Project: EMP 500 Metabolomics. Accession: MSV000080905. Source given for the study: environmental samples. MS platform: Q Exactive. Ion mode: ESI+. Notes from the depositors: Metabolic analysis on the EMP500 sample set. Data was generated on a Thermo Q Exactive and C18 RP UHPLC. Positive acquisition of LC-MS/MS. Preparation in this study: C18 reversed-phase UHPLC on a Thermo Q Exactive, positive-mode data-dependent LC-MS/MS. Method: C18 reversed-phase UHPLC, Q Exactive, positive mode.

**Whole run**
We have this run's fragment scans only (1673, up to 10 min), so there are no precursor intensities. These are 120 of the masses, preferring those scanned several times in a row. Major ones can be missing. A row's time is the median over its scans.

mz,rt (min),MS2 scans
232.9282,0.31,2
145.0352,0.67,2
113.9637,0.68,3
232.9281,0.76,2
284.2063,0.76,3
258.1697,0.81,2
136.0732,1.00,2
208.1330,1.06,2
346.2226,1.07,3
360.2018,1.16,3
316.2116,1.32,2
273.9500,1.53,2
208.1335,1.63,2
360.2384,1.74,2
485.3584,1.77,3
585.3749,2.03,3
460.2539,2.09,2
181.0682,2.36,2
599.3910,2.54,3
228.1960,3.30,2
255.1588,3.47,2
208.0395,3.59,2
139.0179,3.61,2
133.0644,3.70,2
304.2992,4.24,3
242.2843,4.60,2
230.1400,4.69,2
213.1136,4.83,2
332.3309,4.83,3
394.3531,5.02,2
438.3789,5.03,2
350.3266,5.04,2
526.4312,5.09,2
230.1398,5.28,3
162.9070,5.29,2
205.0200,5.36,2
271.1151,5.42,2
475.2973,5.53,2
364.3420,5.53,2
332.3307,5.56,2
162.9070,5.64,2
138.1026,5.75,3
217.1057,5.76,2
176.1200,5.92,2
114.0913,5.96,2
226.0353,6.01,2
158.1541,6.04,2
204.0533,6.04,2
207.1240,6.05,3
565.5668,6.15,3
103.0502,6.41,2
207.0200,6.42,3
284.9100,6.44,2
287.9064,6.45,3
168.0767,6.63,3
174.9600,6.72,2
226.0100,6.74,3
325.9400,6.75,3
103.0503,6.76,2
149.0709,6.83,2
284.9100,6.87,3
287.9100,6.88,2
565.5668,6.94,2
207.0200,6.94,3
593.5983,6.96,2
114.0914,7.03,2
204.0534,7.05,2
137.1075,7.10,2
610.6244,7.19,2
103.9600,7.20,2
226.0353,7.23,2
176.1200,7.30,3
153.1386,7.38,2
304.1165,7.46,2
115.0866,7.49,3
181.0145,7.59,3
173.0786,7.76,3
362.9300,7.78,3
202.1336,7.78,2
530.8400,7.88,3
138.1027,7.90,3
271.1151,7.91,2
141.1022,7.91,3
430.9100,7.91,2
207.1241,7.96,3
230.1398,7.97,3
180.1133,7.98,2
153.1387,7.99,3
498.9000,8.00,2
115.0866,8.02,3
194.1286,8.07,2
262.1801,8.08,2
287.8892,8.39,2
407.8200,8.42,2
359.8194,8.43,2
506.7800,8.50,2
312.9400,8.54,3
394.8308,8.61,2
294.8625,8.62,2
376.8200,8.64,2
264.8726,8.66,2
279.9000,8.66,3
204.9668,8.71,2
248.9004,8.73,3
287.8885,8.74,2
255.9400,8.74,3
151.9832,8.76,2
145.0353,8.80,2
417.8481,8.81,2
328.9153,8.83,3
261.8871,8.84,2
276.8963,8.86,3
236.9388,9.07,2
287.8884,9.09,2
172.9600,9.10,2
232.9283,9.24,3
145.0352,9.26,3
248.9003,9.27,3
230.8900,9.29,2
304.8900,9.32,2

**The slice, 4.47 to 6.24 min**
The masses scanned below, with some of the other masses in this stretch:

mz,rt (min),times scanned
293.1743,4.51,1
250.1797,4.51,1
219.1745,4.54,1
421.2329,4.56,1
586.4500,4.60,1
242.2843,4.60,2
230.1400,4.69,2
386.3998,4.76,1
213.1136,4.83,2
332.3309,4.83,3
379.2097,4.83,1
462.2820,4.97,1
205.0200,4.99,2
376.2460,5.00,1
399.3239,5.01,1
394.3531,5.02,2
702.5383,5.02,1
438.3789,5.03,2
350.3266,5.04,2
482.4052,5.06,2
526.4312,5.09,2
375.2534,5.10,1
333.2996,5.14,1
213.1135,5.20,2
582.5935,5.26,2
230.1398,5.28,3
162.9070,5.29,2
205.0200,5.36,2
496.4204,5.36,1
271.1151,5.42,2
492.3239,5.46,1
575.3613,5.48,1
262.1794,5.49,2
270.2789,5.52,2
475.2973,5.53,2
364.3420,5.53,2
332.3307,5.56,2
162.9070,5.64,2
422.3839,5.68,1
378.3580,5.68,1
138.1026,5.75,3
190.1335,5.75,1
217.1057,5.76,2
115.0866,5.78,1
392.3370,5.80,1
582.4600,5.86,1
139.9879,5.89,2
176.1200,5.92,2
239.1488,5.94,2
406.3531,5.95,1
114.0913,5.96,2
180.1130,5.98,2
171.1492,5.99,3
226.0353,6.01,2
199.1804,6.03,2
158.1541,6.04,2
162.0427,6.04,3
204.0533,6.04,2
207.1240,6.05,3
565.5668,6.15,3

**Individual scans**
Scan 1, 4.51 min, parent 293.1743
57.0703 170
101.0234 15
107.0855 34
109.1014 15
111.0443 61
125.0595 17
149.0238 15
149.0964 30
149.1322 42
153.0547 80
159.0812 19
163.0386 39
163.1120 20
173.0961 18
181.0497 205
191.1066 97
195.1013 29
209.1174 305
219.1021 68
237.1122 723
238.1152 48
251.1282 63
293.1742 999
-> Likely formula C17H24O4 ([M+H]+, ion C17H25O4+).
Assigned peaks:
- 57.0703 C4H9+
- 107.0855 C8H11+
- 111.0443 C6H7O2+
- 149.0964 C10H13O+
- 149.1322 C11H17+
- 153.0547 C8H9O3+
- 163.0386 C9H7O3+
- 181.0497 C9H9O4+
- 191.1066 C12H15O2+
- 195.1013 C11H15O3+ (loss of C6H10O)
- 209.1174 C12H17O3+ (loss of C5H8O)
- 219.1021 C13H15O3+ (loss of C4H10O)
- 237.1122 C13H17O4+ (loss of C4H8)
- 251.1282 C14H19O4+ (loss of C3H6)
- 293.1742 C17H25O4+ precursor

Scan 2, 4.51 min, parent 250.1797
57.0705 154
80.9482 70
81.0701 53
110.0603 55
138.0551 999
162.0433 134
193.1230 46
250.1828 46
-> Likely formula C15H23NO2 ([M+H]+, ion C15H24NO2+).
Assigned peaks:
- 57.0705 C4H9+
- 81.0701 C6H9+
- 110.0603 C6H8NO+
- 138.0551 C7H8NO2+
- 193.1230 C12H17O2+ (loss of C3H7N)
- 250.1828 C15H24NO2+ precursor

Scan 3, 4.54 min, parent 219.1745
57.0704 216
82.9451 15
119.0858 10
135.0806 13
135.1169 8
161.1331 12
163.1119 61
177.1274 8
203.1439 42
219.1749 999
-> The ion is C15H23O+.
Assigned peaks:
- 57.0704 C4H9+
- 119.0858 C9H11+
- 135.0806 C9H11O+ (loss of C6H12)
- 161.1331 C12H17+ (loss of C3H6O)
- 163.1119 C11H15O+ (loss of C4H8)
- 203.1439 C14H19O+ (loss of CH4)
- 219.1749 C15H23O+ precursor

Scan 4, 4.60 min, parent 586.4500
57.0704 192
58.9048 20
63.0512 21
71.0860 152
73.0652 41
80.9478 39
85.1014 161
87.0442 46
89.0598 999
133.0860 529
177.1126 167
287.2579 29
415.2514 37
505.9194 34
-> Tentatively CCCCCCCCCCCOCCOCCOCCOCCOCCOCCOCCOCCOCCO or a related isomer (C29H60O10, [M+NH4]+).
Assigned peaks:
- 57.0704 C4H9+
- 71.0860 C5H11+
- 73.0652 C4H9O+
- 85.1014 C6H13+
- 87.0442 C4H7O2+
- 89.0598 C4H9O2+
- 133.0860 C6H13O3+
- 177.1126 C8H17O4+

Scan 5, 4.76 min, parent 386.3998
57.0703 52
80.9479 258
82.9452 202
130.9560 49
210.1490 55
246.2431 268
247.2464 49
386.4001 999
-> The ion is C24H52NO2+.

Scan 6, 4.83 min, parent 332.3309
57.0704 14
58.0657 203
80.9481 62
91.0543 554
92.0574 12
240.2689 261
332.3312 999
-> The ion is C23H42N+. Likely class: Benzene and substituted derivatives.
Assigned peaks:
- 58.0657 C3H8N+
- 91.0543 C7H7+
- 240.2689 C16H34N+ (loss of C7H8)
- 332.3312 C23H42N+ precursor

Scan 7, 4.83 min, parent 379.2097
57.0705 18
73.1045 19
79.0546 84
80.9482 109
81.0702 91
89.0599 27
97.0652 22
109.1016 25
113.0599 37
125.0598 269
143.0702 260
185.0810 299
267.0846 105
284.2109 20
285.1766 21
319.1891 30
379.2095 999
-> Likely formula C19H32O6 ([M+Na]+, ion C19H32NaO6+).
Assigned peaks:
- 57.0705 C4H9+
- 79.0546 C6H7+
- 81.0702 C6H9+
- 89.0599 C4H9O2+
- 97.0652 C6H9O+
- 109.1016 C8H13+
- 113.0599 C6H9O2+
- 125.0598 C7H9O2+
- 143.0702 C7H11O3+
- 185.0810 C9H13O4+
- 267.0846 C11H16NaO6+
- 319.1891 C17H28NaO4+ (loss of C2H4O2)
- 379.2095 C19H32NaO6+ precursor

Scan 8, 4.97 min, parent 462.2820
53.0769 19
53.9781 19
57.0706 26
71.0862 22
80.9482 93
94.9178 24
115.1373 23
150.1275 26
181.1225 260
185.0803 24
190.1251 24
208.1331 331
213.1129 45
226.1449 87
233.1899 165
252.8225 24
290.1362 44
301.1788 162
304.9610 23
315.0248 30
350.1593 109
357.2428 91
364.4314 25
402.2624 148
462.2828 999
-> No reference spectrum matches. Candidate ion formulas, none certain: C24H41NNaO6+ 0.14. Losses from the precursor: C2H4O2 to 402.2624. By mass alone: 150.1275 C10H16N+, 71.0862 C5H11+, 57.0706 C4H9+.

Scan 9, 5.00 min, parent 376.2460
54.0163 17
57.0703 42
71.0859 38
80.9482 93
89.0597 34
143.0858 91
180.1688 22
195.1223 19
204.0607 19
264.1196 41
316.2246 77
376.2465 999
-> Likely formula C20H35NO4 ([M+Na]+, ion C20H35NNaO4+). Another ion of the same compound would help confirm this.
Assigned peaks:
- 57.0703 C4H9+
- 71.0859 C5H11+
- 143.0858 C11H11+
- 316.2246 C18H31NNaO2+ (loss of C2H4O2)
- 376.2465 C20H35NNaO4+ precursor

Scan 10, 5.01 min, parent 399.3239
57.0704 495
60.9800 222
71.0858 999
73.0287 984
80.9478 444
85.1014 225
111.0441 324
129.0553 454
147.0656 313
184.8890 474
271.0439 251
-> Tentative composition C27H43O2+. This scan alone may not settle the call.
Assigned peaks:
- 57.0704 C4H9+
- 71.0858 C5H11+
- 73.0287 C3H5O2+
- 85.1014 C6H13+
- 111.0441 C6H7O2+

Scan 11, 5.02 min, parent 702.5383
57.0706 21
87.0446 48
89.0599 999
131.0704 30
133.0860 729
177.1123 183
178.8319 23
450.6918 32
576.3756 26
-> Tentative composition C35H76NO12+.
Assigned peaks:
- 87.0446 C4H7O2+
- 89.0599 C4H9O2+
- 133.0860 C6H13O3+
- 177.1123 C8H17O4+
Possible structures for C35H72O12 [M+NH4]+ (probability):
- CCCCCCCCCCCCCOCCOCCOCCOCCOCCOCCOCCOCCOCCOCCOCCO 0.41
- not listed 0.59

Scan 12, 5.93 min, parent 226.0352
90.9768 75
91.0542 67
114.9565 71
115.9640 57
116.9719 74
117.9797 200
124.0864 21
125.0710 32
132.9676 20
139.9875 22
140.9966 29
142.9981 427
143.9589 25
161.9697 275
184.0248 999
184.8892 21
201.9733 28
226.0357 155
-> Likely inorganic or metal-containing ion. This scan alone may not settle the call.

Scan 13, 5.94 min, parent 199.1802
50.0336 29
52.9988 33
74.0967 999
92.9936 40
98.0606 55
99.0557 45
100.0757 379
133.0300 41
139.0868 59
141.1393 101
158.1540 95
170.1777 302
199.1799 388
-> Likely formula C11H22N2O ([M+H]+, ion C11H23N2O+).
Assigned peaks:
- 74.0967 C4H12N+
- 98.0606 C5H8NO+
- 99.0557 C4H7N2O+
- 100.0757 C5H10NO+ (loss of C6H13N)
- 141.1393 C8H17N2+ (loss of C3H6O)
- 158.1540 C9H20NO+ (loss of C2H3N)
- 199.1799 C11H23N2O+ precursor
Possible structures for C11H22N2O [M+H]+ (probability):
- 3-cyclohexyl-1,1-diethylurea, CCN(CC)C(=O)NC1CCCCC1 0.36
- not listed 0.64

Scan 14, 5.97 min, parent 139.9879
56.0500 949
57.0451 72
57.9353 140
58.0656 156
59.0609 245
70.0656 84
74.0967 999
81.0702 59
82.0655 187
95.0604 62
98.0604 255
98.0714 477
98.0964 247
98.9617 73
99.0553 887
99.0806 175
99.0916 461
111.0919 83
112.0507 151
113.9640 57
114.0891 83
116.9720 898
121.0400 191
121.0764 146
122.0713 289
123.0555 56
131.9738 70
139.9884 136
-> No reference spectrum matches. No confident formula.

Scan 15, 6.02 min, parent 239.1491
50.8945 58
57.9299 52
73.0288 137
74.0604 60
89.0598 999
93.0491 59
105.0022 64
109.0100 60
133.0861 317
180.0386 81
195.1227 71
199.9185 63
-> [M+H]+ of C10H22O6, probably pentaethylene glycol, OCCOCCOCCOCCOCCO.
Assigned peaks:
- 73.0288 C3H5O2+
- 89.0598 C4H9O2+ (*CCOCCO)
- 133.0861 C6H13O3+ (*CCOCCOCCO)
- 195.1227 C8H19O5+ (loss of C2H4O)
Possible structures for C10H22O6 [M+H]+ (probability):
- pentaethylene glycol, OCCOCCOCCOCCOCCO 0.84
- not listed 0.16

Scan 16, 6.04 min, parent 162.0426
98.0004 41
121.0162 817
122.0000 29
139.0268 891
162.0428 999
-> Likely calcium adduct ion: CaC2H10N4O2+.

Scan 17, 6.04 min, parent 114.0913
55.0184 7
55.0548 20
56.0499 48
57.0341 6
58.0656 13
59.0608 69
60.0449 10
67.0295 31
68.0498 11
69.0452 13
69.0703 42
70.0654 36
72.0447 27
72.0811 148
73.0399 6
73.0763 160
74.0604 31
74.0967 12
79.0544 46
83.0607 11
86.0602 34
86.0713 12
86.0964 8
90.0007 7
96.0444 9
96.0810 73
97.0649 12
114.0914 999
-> Likely formula C6H11NO ([M+H]+, ion C6H12NO+).
Assigned peaks:
- 55.0184 C3H3O+ (loss of C3H9N)
- 55.0548 C4H7+ (loss of C2H5NO)
- 56.0499 C3H6N+ (loss of C3H6O)
- 57.0341 C3H5O+ (loss of C3H7N)
- 58.0656 C3H8N+ (loss of C3H4O)
- 60.0449 C2H6NO+ (loss of C4H6)
- 68.0498 C4H6N+ (loss of C2H6O)
- 69.0703 C5H9+ (loss of CH3NO)
- 70.0654 C4H8N+ (loss of C2H4O)
- 72.0447 C3H6NO+ (loss of C3H6)
- 72.0811 C4H10N+ (loss of C2H2O)
- 74.0604 C3H8NO+ (loss of C3H4)
- 79.0544 C6H7+ (loss of H2O + NH3)
- 86.0602 C4H8NO+ (loss of C2H4)
- 86.0964 C5H12N+ (loss of CO)
- 96.0810 C6H10N+ (loss of H2O)
- 97.0649 C6H9O+ (loss of NH3)
- 114.0914 C6H12NO+ precursor
Possible structures for C6H11NO [M+H]+ (probability):
- Caprolactam, OC1=NCCCCC1 0.22
- 3-iminohexan-2-one, CCCC(=N)C(C)=O 0.07
- 4-iminohexan-2-one, CCC(=N)CC(C)=O 0.04
- not listed 0.67

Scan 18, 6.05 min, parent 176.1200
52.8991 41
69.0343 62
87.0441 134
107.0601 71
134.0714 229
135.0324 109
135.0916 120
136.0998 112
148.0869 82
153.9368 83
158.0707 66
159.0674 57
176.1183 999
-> Tentative composition C10H14N3+.
Assigned peaks:
- 107.0601 C6H7N2+ (loss of C4H7N)
- 134.0714 C7H8N3+ (loss of C3H6)
- 135.0916 C8H11N2+ (loss of C2H3N)
- 136.0998 C8H12N2+•
- 148.0869 C8H10N3+ (loss of C2H4)
- 176.1183 C10H14N3+ precursor

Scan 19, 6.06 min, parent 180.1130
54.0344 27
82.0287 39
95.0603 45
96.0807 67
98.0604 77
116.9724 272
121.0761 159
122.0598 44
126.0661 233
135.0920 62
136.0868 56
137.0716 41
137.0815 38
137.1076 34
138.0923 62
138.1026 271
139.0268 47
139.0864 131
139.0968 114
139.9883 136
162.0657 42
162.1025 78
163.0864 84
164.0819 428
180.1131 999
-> Tentative composition C9H14N3O+.
Assigned peaks:
- 54.0344 C3H4N+
- 82.0287 C4H4NO+ (loss of C5H10N2)
- 95.0603 C5H7N2+ (loss of C4H7NO)
- 96.0807 C6H10N+ (loss of C3H4N2O)
- 98.0604 C5H8NO+ (loss of C4H6N2)
- 121.0761 C7H9N2+ (loss of C2H5NO)
- 122.0598 C7H8NO+ (loss of C2H6N2)
- 126.0661 C5H8N3O+ (loss of C4H6)
- 135.0920 C8H11N2+ (loss of CH3NO)
- 136.0868 C7H10N3+ (loss of C2H4O)
- 137.0716 C7H9N2O+ (loss of C2H5N)
- 137.1076 C8H13N2+ (loss of HNCO)
- 138.0923 C8H12NO+ (loss of CH2N2)
- 138.1026 C7H12N3+ (loss of C2H2O)
- 139.0864 C7H11N2O+ (loss of C2H3N)
- 162.1025 C9H12N3+ (loss of H2O)
- 163.0864 C9H11N2O+ (loss of NH3)
- 164.0819 C8H10N3O+ (loss of CH4)
- 180.1131 C9H14N3O+ precursor

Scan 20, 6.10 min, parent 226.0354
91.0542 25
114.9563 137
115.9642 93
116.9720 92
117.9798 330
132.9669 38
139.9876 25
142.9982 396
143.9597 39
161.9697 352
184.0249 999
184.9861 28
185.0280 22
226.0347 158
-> Likely inorganic or metal-containing ion. This scan alone may not settle the call.

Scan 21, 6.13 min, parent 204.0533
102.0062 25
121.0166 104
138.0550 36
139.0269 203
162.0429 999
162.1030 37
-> Likely formula C8H11N3O ([M+K]+, ion C8H11KN3O+). Another ion of the same compound would help confirm this.
Assigned peaks:
- 121.0166 C4H6KN2+ (loss of C4H5NO)
- 139.0269 C4H8KN2O+ (loss of C4H3N)
- 162.0429 C6H9KN3+ (loss of C2H2O)

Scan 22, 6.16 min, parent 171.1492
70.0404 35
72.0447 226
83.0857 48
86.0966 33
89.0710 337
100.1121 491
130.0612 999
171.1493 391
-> Likely formula C9H18N2O ([M+H]+, ion C9H19N2O+).
Assigned peaks:
- 72.0447 C3H6NO+ (loss of C6H13N)
- 83.0857 C6H11+ (loss of C3H8N2O)
- 89.0710 C3H9N2O+ (loss of C6H10)
- 100.1121 C6H14N+ (loss of C3H5NO)
- 171.1493 C9H19N2O+ precursor

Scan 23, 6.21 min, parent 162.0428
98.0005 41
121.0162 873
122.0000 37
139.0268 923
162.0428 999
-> Likely calcium adduct ion: CaC2H10N4O2+.

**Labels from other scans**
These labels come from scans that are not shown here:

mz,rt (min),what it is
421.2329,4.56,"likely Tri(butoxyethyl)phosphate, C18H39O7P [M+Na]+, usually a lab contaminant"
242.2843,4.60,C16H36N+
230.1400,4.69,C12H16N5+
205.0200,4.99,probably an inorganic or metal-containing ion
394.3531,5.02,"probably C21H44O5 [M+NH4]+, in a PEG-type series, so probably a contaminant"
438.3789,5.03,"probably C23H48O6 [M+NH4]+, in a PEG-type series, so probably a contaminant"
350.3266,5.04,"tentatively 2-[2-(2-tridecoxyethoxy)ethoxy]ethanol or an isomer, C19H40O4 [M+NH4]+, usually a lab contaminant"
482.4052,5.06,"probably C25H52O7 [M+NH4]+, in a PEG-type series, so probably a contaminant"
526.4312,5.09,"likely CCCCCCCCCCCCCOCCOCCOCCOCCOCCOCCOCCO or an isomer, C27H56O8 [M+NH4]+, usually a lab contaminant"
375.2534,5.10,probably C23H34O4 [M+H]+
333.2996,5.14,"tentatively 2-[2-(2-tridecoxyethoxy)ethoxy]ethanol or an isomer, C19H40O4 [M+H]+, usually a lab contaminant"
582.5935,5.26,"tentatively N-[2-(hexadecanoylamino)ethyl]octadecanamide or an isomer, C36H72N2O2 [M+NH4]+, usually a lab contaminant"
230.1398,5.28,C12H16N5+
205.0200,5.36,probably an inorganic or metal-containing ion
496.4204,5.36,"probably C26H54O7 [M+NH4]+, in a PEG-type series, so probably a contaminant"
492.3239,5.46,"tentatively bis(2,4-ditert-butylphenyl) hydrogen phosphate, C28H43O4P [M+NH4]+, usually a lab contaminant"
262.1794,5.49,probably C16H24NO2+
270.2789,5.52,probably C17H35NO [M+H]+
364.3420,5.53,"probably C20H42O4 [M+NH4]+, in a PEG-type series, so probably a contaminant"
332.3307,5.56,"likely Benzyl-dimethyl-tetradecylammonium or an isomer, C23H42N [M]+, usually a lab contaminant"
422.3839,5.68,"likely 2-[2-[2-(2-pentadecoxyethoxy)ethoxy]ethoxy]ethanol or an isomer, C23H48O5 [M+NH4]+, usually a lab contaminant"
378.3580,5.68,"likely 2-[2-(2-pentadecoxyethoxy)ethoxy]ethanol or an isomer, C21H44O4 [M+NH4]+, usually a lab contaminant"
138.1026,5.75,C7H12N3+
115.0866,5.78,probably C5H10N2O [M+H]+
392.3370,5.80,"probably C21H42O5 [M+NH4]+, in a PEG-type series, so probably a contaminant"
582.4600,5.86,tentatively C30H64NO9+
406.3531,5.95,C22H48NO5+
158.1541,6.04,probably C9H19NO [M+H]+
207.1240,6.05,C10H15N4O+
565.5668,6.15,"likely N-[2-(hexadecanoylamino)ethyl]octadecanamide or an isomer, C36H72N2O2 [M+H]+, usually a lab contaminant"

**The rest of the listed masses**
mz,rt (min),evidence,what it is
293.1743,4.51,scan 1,probably C17H24O4 [M+H]+
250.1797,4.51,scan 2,probably C15H23NO2 [M+H]+
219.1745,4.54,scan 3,C15H23O+
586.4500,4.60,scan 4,"tentatively CCCCCCCCCCCOCCOCCOCCOCCOCCOCCOCCOCCOCCO or an isomer, C29H60O10 [M+NH4]+, usually a lab contaminant"
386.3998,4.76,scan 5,probably C24H52NO2+
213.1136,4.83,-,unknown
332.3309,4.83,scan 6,C23H42N+
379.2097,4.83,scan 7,probably C19H32O6 [M+Na]+
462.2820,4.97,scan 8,unknown
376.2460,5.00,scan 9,probably C20H35NO4 [M+Na]+
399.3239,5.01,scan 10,tentatively C27H43O2+
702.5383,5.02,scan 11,tentatively C35H76NO12+
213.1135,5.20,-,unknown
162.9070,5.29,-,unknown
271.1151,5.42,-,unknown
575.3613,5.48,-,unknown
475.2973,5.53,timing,"probably [M+H]+ of the molecule that gives 492.3239 (C28H43O4P), usually a lab contaminant"
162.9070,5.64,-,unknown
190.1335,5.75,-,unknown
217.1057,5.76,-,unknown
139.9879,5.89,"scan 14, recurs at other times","unknown (perhaps background, or a peak's tail)"
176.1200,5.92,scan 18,tentatively C10H14N3+
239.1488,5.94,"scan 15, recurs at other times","likely pentaethylene glycol, C10H22O6 [M+H]+, usually a lab contaminant (perhaps background, or a peak's tail)"
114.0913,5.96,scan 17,probably C6H11NO [M+H]+
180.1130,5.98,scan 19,tentatively C9H14N3O+
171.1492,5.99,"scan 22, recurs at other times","probably C9H18N2O [M+H]+ (perhaps background, or a peak's tail)"
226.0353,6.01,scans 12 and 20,probably an inorganic or metal-containing ion
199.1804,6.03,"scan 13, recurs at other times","probably C11H22N2O [M+H]+ (perhaps background, or a peak's tail)"
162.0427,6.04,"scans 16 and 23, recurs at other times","probably a calcium adduct ion (perhaps background, or a peak's tail)"
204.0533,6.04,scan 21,probably C8H11N3O [M+K]+

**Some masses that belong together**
- At 5.46 min, 2 masses probably come from one molecule, tentatively bis(2,4-ditert-butylphenyl) hydrogen phosphate (C28H43O4P), usually a lab contaminant: 492.3239 [M+NH4]+ and 475.2973 [M+H]+.